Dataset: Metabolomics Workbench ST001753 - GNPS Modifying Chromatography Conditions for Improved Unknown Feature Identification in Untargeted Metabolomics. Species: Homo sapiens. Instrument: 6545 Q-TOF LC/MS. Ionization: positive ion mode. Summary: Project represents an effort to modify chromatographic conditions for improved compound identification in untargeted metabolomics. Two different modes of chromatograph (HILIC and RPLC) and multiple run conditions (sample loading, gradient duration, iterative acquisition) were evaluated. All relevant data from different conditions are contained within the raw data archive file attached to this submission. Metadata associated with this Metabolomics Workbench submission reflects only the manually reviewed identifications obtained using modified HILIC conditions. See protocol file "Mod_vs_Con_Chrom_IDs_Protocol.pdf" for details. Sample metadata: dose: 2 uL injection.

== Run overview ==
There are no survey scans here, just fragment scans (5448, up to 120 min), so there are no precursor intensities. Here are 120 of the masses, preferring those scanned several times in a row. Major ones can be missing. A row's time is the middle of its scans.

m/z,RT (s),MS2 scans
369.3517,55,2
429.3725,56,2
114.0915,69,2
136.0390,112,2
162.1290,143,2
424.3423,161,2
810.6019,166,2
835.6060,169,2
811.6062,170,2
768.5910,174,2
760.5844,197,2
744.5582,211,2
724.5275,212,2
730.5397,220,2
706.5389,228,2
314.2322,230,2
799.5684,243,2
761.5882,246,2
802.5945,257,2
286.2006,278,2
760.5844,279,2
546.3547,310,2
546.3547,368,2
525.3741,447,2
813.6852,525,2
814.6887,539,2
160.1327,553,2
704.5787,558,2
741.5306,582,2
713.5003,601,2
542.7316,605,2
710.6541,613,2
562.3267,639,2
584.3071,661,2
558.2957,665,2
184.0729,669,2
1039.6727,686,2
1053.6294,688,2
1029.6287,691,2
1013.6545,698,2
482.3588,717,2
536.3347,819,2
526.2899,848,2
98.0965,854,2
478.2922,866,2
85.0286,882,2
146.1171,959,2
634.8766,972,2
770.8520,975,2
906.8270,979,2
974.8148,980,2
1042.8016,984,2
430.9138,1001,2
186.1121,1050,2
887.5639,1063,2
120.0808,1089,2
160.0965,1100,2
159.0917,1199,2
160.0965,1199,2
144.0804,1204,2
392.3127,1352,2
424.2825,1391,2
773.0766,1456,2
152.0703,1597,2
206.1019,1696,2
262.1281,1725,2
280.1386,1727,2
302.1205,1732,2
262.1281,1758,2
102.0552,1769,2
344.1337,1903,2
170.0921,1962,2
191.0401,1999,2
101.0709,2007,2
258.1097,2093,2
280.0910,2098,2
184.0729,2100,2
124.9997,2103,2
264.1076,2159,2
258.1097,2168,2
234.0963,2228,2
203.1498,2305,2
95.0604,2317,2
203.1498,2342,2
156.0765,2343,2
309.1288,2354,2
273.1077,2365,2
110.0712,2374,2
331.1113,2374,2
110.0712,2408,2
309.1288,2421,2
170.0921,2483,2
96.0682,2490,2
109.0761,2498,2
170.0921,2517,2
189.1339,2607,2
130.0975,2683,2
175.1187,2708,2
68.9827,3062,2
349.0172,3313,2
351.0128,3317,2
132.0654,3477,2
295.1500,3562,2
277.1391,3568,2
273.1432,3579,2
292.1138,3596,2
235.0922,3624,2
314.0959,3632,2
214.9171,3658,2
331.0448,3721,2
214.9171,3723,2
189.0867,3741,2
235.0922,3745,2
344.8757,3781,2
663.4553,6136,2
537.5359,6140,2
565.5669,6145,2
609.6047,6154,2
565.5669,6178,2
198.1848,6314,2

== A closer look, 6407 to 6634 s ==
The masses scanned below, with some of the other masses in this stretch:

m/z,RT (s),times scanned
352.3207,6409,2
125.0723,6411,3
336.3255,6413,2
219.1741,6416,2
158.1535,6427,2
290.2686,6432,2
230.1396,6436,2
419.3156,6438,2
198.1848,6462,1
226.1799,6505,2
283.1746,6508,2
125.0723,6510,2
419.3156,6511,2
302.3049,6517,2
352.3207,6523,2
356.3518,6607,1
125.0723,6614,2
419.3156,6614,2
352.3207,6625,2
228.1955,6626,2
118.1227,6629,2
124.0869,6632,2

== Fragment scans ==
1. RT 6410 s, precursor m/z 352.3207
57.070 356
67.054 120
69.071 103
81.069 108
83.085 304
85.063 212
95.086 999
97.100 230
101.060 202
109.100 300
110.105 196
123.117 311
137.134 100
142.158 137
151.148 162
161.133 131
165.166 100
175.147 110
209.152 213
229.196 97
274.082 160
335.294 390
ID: Tentative composition C22H42NO2+. (p = 0.85).
Assigned peaks:
335.294: C22H39O2+ loss of NH3
209.152: C13H21O2+
175.147: C13H19+
151.148: C11H19+
142.158: C9H20N+
123.117: C9H15+
109.100: C8H13+
101.060: C5H9O2+
83.085: C6H11+
81.069: C6H9+
67.054: C5H7+
57.070: C4H9+

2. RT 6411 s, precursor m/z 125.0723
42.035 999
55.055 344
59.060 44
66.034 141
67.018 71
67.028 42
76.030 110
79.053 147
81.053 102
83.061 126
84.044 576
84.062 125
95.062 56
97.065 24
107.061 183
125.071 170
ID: Ion formula C6H9N2O+; adduct and structure open.

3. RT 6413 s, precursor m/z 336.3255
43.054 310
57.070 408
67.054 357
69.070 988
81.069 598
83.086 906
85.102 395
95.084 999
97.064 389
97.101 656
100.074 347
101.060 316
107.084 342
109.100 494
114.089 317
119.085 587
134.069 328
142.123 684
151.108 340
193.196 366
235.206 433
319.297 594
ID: Tentatively the lipid FA 22:2 amide (C22H41NO, [M+H]+). (p = 0.71).
Assigned peaks:
319.297: C22H39O+ loss of NH3
235.206: C16H27O+
193.196: C14H25+
142.123: C8H16NO+
119.085: C9H11+
97.101: C7H13+
97.064: C6H9O+
95.084: C7H11+
85.102: C6H13+
83.086: C6H11+
81.069: C6H9+
69.070: C5H9+
67.054: C5H7+
57.070: C4H9+
43.054: C3H7+

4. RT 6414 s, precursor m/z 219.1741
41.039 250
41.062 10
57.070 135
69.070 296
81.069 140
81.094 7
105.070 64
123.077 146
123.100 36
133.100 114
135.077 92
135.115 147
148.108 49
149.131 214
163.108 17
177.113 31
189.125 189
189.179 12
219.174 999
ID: Ion C15H23O+, likely [M+H]+ of C15H22O; structure open. (p = 0.82).
Assigned peaks:
219.174: precursor
133.100: C10H13+ loss of C5H10O
105.070: C8H9+
81.069: C6H9+
69.070: C5H9+
57.070: C4H9+
41.039: C3H5+
Chance of each structure for C15H22O [M+H]+:
32% beta-Sinensal, C=CC(=C)CCC=C(C)CCC=C(C)C=O
12% Valerenal, CC(C=O)=CC1CCC(C)C2CCC(C)=C12
56% not listed

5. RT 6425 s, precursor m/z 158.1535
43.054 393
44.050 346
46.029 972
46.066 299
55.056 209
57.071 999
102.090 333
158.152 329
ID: Ion C9H20NO+, likely [M+H]+ of C9H19NO; structure open. (p = 0.92).
Assigned peaks:
158.152: precursor
46.066: C2H8N+
46.029: CH4NO+
44.050: C2H6N+
43.054: C3H7+

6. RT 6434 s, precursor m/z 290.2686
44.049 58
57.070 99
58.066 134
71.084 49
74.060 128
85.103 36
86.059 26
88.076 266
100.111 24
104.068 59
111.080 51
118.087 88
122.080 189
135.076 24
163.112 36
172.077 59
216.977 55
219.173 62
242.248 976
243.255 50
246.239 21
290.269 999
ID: [M+H]+ of C16H35NO3; a weak lead is N,N-bis(2-hydroxyethyl)dodecan-1-amine oxide, CCCCCCCCCCCC[N+]([O-])(CCO)CCO or something close to it. (p = 0.51). Likely class: Organonitrogen compounds.
Assigned peaks:
290.269: precursor
242.248: C15H32NO+ loss of CH4O2
122.080: C4H12NO3+
118.087: C5H12NO2+
111.080: C7H11O+
88.076: C4H10NO+
74.060: C3H8NO+
58.066: C3H8N+
57.070: C4H9+
44.049: C2H6N+
Chance of each structure for C16H35NO3 [M+H]+:
30% N,N-bis(2-hydroxyethyl)dodecan-1-amine oxide, CCCCCCCCCCCC[N+]([O-])(CCO)CCO
70% not listed

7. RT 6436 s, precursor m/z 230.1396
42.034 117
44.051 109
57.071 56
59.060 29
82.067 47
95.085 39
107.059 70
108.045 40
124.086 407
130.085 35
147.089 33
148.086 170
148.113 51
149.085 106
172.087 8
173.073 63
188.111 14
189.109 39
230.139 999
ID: Tentative composition C12H16N5+. (p = 0.67).
Assigned peaks:
230.139: precursor
148.086: C8H10N3+ loss of C4H6N2
124.086: C6H10N3+
107.059: C6H7N2+
95.085: C7H11+
59.060: C2H7N2+
57.071: C4H9+
42.034: C2H4N+

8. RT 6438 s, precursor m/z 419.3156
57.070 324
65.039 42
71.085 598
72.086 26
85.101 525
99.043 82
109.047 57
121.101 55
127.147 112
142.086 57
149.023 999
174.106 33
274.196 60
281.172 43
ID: Tentative formulas, best first: C26H43O4+, score 0.82. Under C26H43O4+: fragment formulas: 149.023 C8H5O3+, 121.101 C9H13+, 99.043 C5H7O2+, 85.101 C6H13+, 71.085 C5H11+, 65.039 C5H5+, 57.070 C4H9+. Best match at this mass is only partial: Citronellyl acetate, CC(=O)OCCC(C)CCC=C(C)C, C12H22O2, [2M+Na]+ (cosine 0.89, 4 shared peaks).

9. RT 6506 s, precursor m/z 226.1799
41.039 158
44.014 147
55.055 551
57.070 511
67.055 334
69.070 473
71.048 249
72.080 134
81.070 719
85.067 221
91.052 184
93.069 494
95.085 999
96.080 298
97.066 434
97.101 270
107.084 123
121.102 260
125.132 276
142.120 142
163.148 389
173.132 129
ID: Ion formula C13H24NO2+; adduct and structure open. (p = 1.00).
Assigned peaks:
173.132: C13H17+ loss of 2 H2O + NH3
163.148: C12H19+ loss of CH5NO2
125.132: C9H17+
97.101: C7H13+
96.080: C6H10N+
95.085: C7H11+
93.069: C7H9+
81.070: C6H9+
72.080: C4H10N+
71.048: C4H7O+
69.070: C5H9+
67.055: C5H7+
57.070: C4H9+
44.014: CH2NO+
41.039: C3H5+

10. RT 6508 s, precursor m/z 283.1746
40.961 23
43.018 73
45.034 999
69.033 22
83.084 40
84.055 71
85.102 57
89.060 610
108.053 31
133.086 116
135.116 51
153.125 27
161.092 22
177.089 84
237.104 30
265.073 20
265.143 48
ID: [M+H]+ of C12H26O7: Hexaethylene glycol, OCCOCCOCCOCCOCCOCCO, or an isomer much like it. (p = 0.93). Likely class: Organooxygen compounds.
Assigned peaks:
135.116: C10H15+
133.086: C6H13O3+
89.060: C4H9O2+
85.102: C6H13+
45.034: C2H5O+
43.018: C2H3O+
Chance of each structure for C12H26O7 [M+H]+:
47% Hexaethylene glycol, OCCOCCOCCOCCOCCOCCO
53% not listed

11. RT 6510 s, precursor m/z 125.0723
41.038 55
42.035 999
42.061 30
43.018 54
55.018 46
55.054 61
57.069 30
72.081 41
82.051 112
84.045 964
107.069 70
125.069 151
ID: Ion formula C6H9N2O+; adduct and structure open. (p = 0.91).
Assigned peaks:
84.045: C4H6NO+ loss of C2H3N
55.054: C4H7+ loss of C2H2N2O
55.018: C3H3O+ loss of C3H6N2
43.018: C2H3O+ loss of C4H6N2
42.035: C2H4N+ loss of C4H5NO
41.038: C3H5+ loss of C3H4N2O

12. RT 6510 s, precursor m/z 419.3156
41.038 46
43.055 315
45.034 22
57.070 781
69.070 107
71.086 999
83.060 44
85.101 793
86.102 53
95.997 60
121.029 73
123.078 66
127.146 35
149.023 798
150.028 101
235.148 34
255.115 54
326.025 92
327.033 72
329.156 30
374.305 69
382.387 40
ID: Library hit: Bis(3,5,5-trimethylhexyl) phthalate; C26H42O4; [M+H]+; CC(CCOC(=O)c1ccccc1C(=O)OCCC(C)CC(C)(C)C)CC(C)(C)C. Regioisomers cannot be ruled out by MS2.
Assigned peaks:
149.023: C8H5O3+
85.101: C6H13+
71.086: C5H11+
57.070: C4H9+
43.055: C3H7+

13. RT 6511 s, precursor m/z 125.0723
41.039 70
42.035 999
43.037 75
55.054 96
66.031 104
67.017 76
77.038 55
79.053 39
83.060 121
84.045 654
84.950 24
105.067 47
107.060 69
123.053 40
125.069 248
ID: Ion formula C6H9N2O+; adduct and structure open. (p = 0.91).
Assigned peaks:
107.060: C6H7N2+ loss of H2O
84.045: C4H6NO+ loss of C2H3N
83.060: C4H7N2+ loss of C2H2O
67.017: C4H3O+ loss of C2H6N2
55.054: C4H7+ loss of C2H2N2O
42.035: C2H4N+ loss of C4H5NO
41.039: C3H5+ loss of C3H4N2O

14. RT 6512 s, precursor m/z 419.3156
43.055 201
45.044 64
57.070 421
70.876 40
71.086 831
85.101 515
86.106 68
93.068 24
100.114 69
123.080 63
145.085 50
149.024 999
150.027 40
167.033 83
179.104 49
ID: Level 2: Bis(3,5,5-trimethylhexyl) phthalate | C26H42O4 | [M+H]+ | CC(CCOC(=O)c1ccccc1C(=O)OCCC(C)CC(C)(C)C)CC(C)(C)C Ambiguous: Maxacalcitol (C=C1C(=CC=C2CCCC3(C)C2CCC3C(C)OCCC(C)(C)O)CC(O)CC1O) fits too.
Assigned peaks:
167.033: C8H7O4+
149.024: C8H5O3+
85.101: C6H13+
71.086: C5H11+
57.070: C4H9+
43.055: C3H7+

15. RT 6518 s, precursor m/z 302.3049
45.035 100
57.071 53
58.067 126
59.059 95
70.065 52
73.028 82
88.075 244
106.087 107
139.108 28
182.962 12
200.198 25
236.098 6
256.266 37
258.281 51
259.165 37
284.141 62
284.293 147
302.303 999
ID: Ion formula C18H40NO2+; adduct and structure open. (p = 0.99).
Assigned peaks:
302.303: precursor
284.293: C18H38NO+ loss of H2O
106.087: C4H12NO2+
88.075: C4H10NO+
73.028: C3H5O2+
70.065: C4H8N+

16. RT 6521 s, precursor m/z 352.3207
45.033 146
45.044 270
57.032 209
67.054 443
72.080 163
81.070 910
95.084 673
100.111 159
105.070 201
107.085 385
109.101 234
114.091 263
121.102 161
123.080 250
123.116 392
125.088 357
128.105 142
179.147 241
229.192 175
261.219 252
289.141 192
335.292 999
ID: Tentative composition C22H42NO2+. (p = 0.88).
Assigned peaks:
335.292: C22H39O2+ loss of NH3
123.116: C9H15+
123.080: C8H11O+
109.101: C8H13+
107.085: C8H11+
105.070: C8H9+
95.084: C7H11+
81.070: C6H9+
67.054: C5H7+
45.033: C2H5O+

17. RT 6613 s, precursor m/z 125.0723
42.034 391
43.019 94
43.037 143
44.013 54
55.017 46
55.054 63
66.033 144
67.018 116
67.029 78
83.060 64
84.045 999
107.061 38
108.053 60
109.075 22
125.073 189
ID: Ion formula C6H9N2O+; adduct and structure open. (p = 0.92).
Assigned peaks:
84.045: C4H6NO+ loss of C2H3N
83.060: C4H7N2+ loss of C2H2O
67.029: C3H3N2+ loss of C3H6O
67.018: C4H3O+ loss of C2H6N2
66.033: C4H4N+ loss of C2H5NO
55.054: C4H7+ loss of C2H2N2O
55.017: C3H3O+ loss of C3H6N2
44.013: CH2NO+ loss of C5H7N
42.034: C2H4N+ loss of C4H5NO

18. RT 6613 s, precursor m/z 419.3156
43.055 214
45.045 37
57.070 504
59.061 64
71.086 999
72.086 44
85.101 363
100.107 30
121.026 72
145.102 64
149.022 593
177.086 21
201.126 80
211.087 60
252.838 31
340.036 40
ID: [M+H]+, C26H42O4, CC(CCOC(=O)c1ccccc1C(=O)OCCC(C)CC(C)(C)C)CC(C)(C)C, Bis(3,5,5-trimethylhexyl) phthalate [level 2] The spectrum does not separate it from Diisononyl phthalate (CC(C)CCCCCCOC(=O)c1ccccc1C(=O)OCCCCCCC(C)C).
Assigned peaks:
85.101: C6H13+
71.086: C5H11+
57.070: C4H9+
43.055: C3H7+

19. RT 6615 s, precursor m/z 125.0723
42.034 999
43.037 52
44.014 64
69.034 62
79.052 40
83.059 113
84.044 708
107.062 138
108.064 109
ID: Ion formula C6H9N2O+; adduct and structure open. (p = 0.91).
Assigned peaks:
84.044: C4H6NO+ loss of C2H3N
69.034: C4H5O+ loss of C2H4N2
44.014: CH2NO+ loss of C5H7N
42.034: C2H4N+ loss of C4H5NO

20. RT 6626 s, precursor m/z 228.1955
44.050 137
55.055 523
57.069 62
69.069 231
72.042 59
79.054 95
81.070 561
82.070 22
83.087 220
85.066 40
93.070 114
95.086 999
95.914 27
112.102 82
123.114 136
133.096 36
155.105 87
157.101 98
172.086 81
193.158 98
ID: Ion formula C13H26NO2+; adduct and structure open. (p = 1.00).
Assigned peaks:
193.158: C13H21O+ loss of H2O + NH3
95.086: C7H11+
93.070: C7H9+
81.070: C6H9+
79.054: C6H7+
69.069: C5H9+
57.069: C4H9+
55.055: C4H7+
44.050: C2H6N+

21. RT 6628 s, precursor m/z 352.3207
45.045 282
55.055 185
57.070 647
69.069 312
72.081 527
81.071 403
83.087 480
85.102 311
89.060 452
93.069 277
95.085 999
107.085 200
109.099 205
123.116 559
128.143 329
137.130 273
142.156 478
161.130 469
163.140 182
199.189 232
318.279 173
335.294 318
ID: Ion formula C22H42NO2+; adduct and structure open. (p = 0.91).
Assigned peaks:
335.294: C22H39O2+ loss of NH3
318.279: C21H36NO+
128.143: C8H18N+
123.116: C9H15+
107.085: C8H11+
95.085: C7H11+
93.069: C7H9+
85.102: C6H13+
72.081: C4H10N+
69.069: C5H9+
57.070: C4H9+
55.055: C4H7+

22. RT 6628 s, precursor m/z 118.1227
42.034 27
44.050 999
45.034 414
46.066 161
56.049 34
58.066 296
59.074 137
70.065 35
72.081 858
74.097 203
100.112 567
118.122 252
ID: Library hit: N,N-Diethylethanolamine; C6H15NO; [M+H]+; CCN(CC)CCO. A positional isomer or stereoisomer could give the same spectrum. (Organonitrogen compounds).
Assigned peaks:
118.122: precursor
100.112: C6H14N+ loss of H2O
74.097: C4H12N+ loss of C2H4O
72.081: C4H10N+ loss of C2H6O
70.065: C4H8N+
58.066: C3H8N+ loss of C3H8O
56.049: C3H6N+
46.066: C2H8N+ loss of C4H8O
45.034: C2H5O+ loss of C4H11N
44.050: C2H6N+ loss of C4H10O

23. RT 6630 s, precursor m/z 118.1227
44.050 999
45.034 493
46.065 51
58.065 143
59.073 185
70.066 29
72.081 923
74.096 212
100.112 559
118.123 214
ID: [M+H]+, C6H15NO, CCN(CC)CCO, N,N-Diethylethanolamine [level 2] A positional isomer or stereoisomer could give the same spectrum. Belongs to Organonitrogen compounds.
Assigned peaks:
118.123: precursor
100.112: C6H14N+ loss of H2O
74.096: C4H12N+ loss of C2H4O
72.081: C4H10N+ loss of C2H6O
70.066: C4H8N+
58.065: C3H8N+ loss of C3H8O
46.065: C2H8N+ loss of C4H8O
45.034: C2H5O+ loss of C4H11N
44.050: C2H6N+ loss of C4H10O

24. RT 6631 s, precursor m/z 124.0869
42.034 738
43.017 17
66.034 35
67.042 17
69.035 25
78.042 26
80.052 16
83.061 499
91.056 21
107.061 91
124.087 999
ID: Ion formula C6H10N3+; adduct and structure open. (p = 1.00).
Assigned peaks:
124.087: precursor
83.061: C4H7N2+ loss of C2H3N
66.034: C4H4N+ loss of C2H6N2
42.034: C2H4N+ loss of C4H6N2

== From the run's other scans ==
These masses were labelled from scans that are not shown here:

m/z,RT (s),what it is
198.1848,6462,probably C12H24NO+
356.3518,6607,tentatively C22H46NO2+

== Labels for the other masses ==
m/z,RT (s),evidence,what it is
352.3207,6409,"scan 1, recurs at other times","tentatively C22H42NO2+ (perhaps background, or a peak's tail)"
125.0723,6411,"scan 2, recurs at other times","probably C6H9N2O+ (perhaps background, or a peak's tail)"
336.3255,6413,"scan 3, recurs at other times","tentatively FA 22:2 amide, C22H41NO [M+H]+, usually a lab contaminant (perhaps background, or a peak's tail)"
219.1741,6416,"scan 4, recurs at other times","probably C15H22O [M+H]+ (perhaps background, or a peak's tail)"
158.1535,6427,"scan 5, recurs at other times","probably C9H19NO [M+H]+ (perhaps background, or a peak's tail)"
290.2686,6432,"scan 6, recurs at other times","tentatively N,N-bis(2-hydroxyethyl)dodecan-1-amine oxide or an isomer, C16H35NO3 [M+H]+, usually a lab contaminant (perhaps background, or a peak's tail)"
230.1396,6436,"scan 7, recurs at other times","tentatively C12H16N5+ (perhaps background, or a peak's tail)"
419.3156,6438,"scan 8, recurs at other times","not assigned (perhaps background, or a peak's tail)"
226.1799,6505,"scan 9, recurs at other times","C13H24NO2+ (perhaps background, or a peak's tail)"
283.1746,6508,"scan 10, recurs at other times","Hexaethylene glycol or an isomer, C12H26O7 [M+H]+, usually a lab contaminant (perhaps background, or a peak's tail)"
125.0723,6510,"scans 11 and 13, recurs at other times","C6H9N2O+ (perhaps background, or a peak's tail)"
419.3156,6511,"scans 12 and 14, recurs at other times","putatively Bis(3,5,5-trimethylhexyl) phthalate or an isomer, C26H42O4 [M+H]+, usually a lab contaminant (perhaps background, or a peak's tail)"
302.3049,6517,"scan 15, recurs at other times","C18H40NO2+ (perhaps background, or a peak's tail)"
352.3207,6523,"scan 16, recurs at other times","tentatively C22H42NO2+ (perhaps background, or a peak's tail)"
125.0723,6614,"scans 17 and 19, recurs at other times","C6H9N2O+ (perhaps background, or a peak's tail)"
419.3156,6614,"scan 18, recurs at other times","putatively Bis(3,5,5-trimethylhexyl) phthalate or an isomer, C26H42O4 [M+H]+, usually a lab contaminant (perhaps background, or a peak's tail)"
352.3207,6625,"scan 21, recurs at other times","C22H42NO2+ (perhaps background, or a peak's tail)"
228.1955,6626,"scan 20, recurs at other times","C13H26NO2+ (perhaps background, or a peak's tail)"
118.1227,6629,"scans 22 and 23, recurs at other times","putatively N,N-Diethylethanolamine, C6H15NO [M+H]+, usually a lab contaminant (perhaps background, or a peak's tail)"
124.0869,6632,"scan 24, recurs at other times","C6H10N3+ (perhaps background, or a peak's tail)"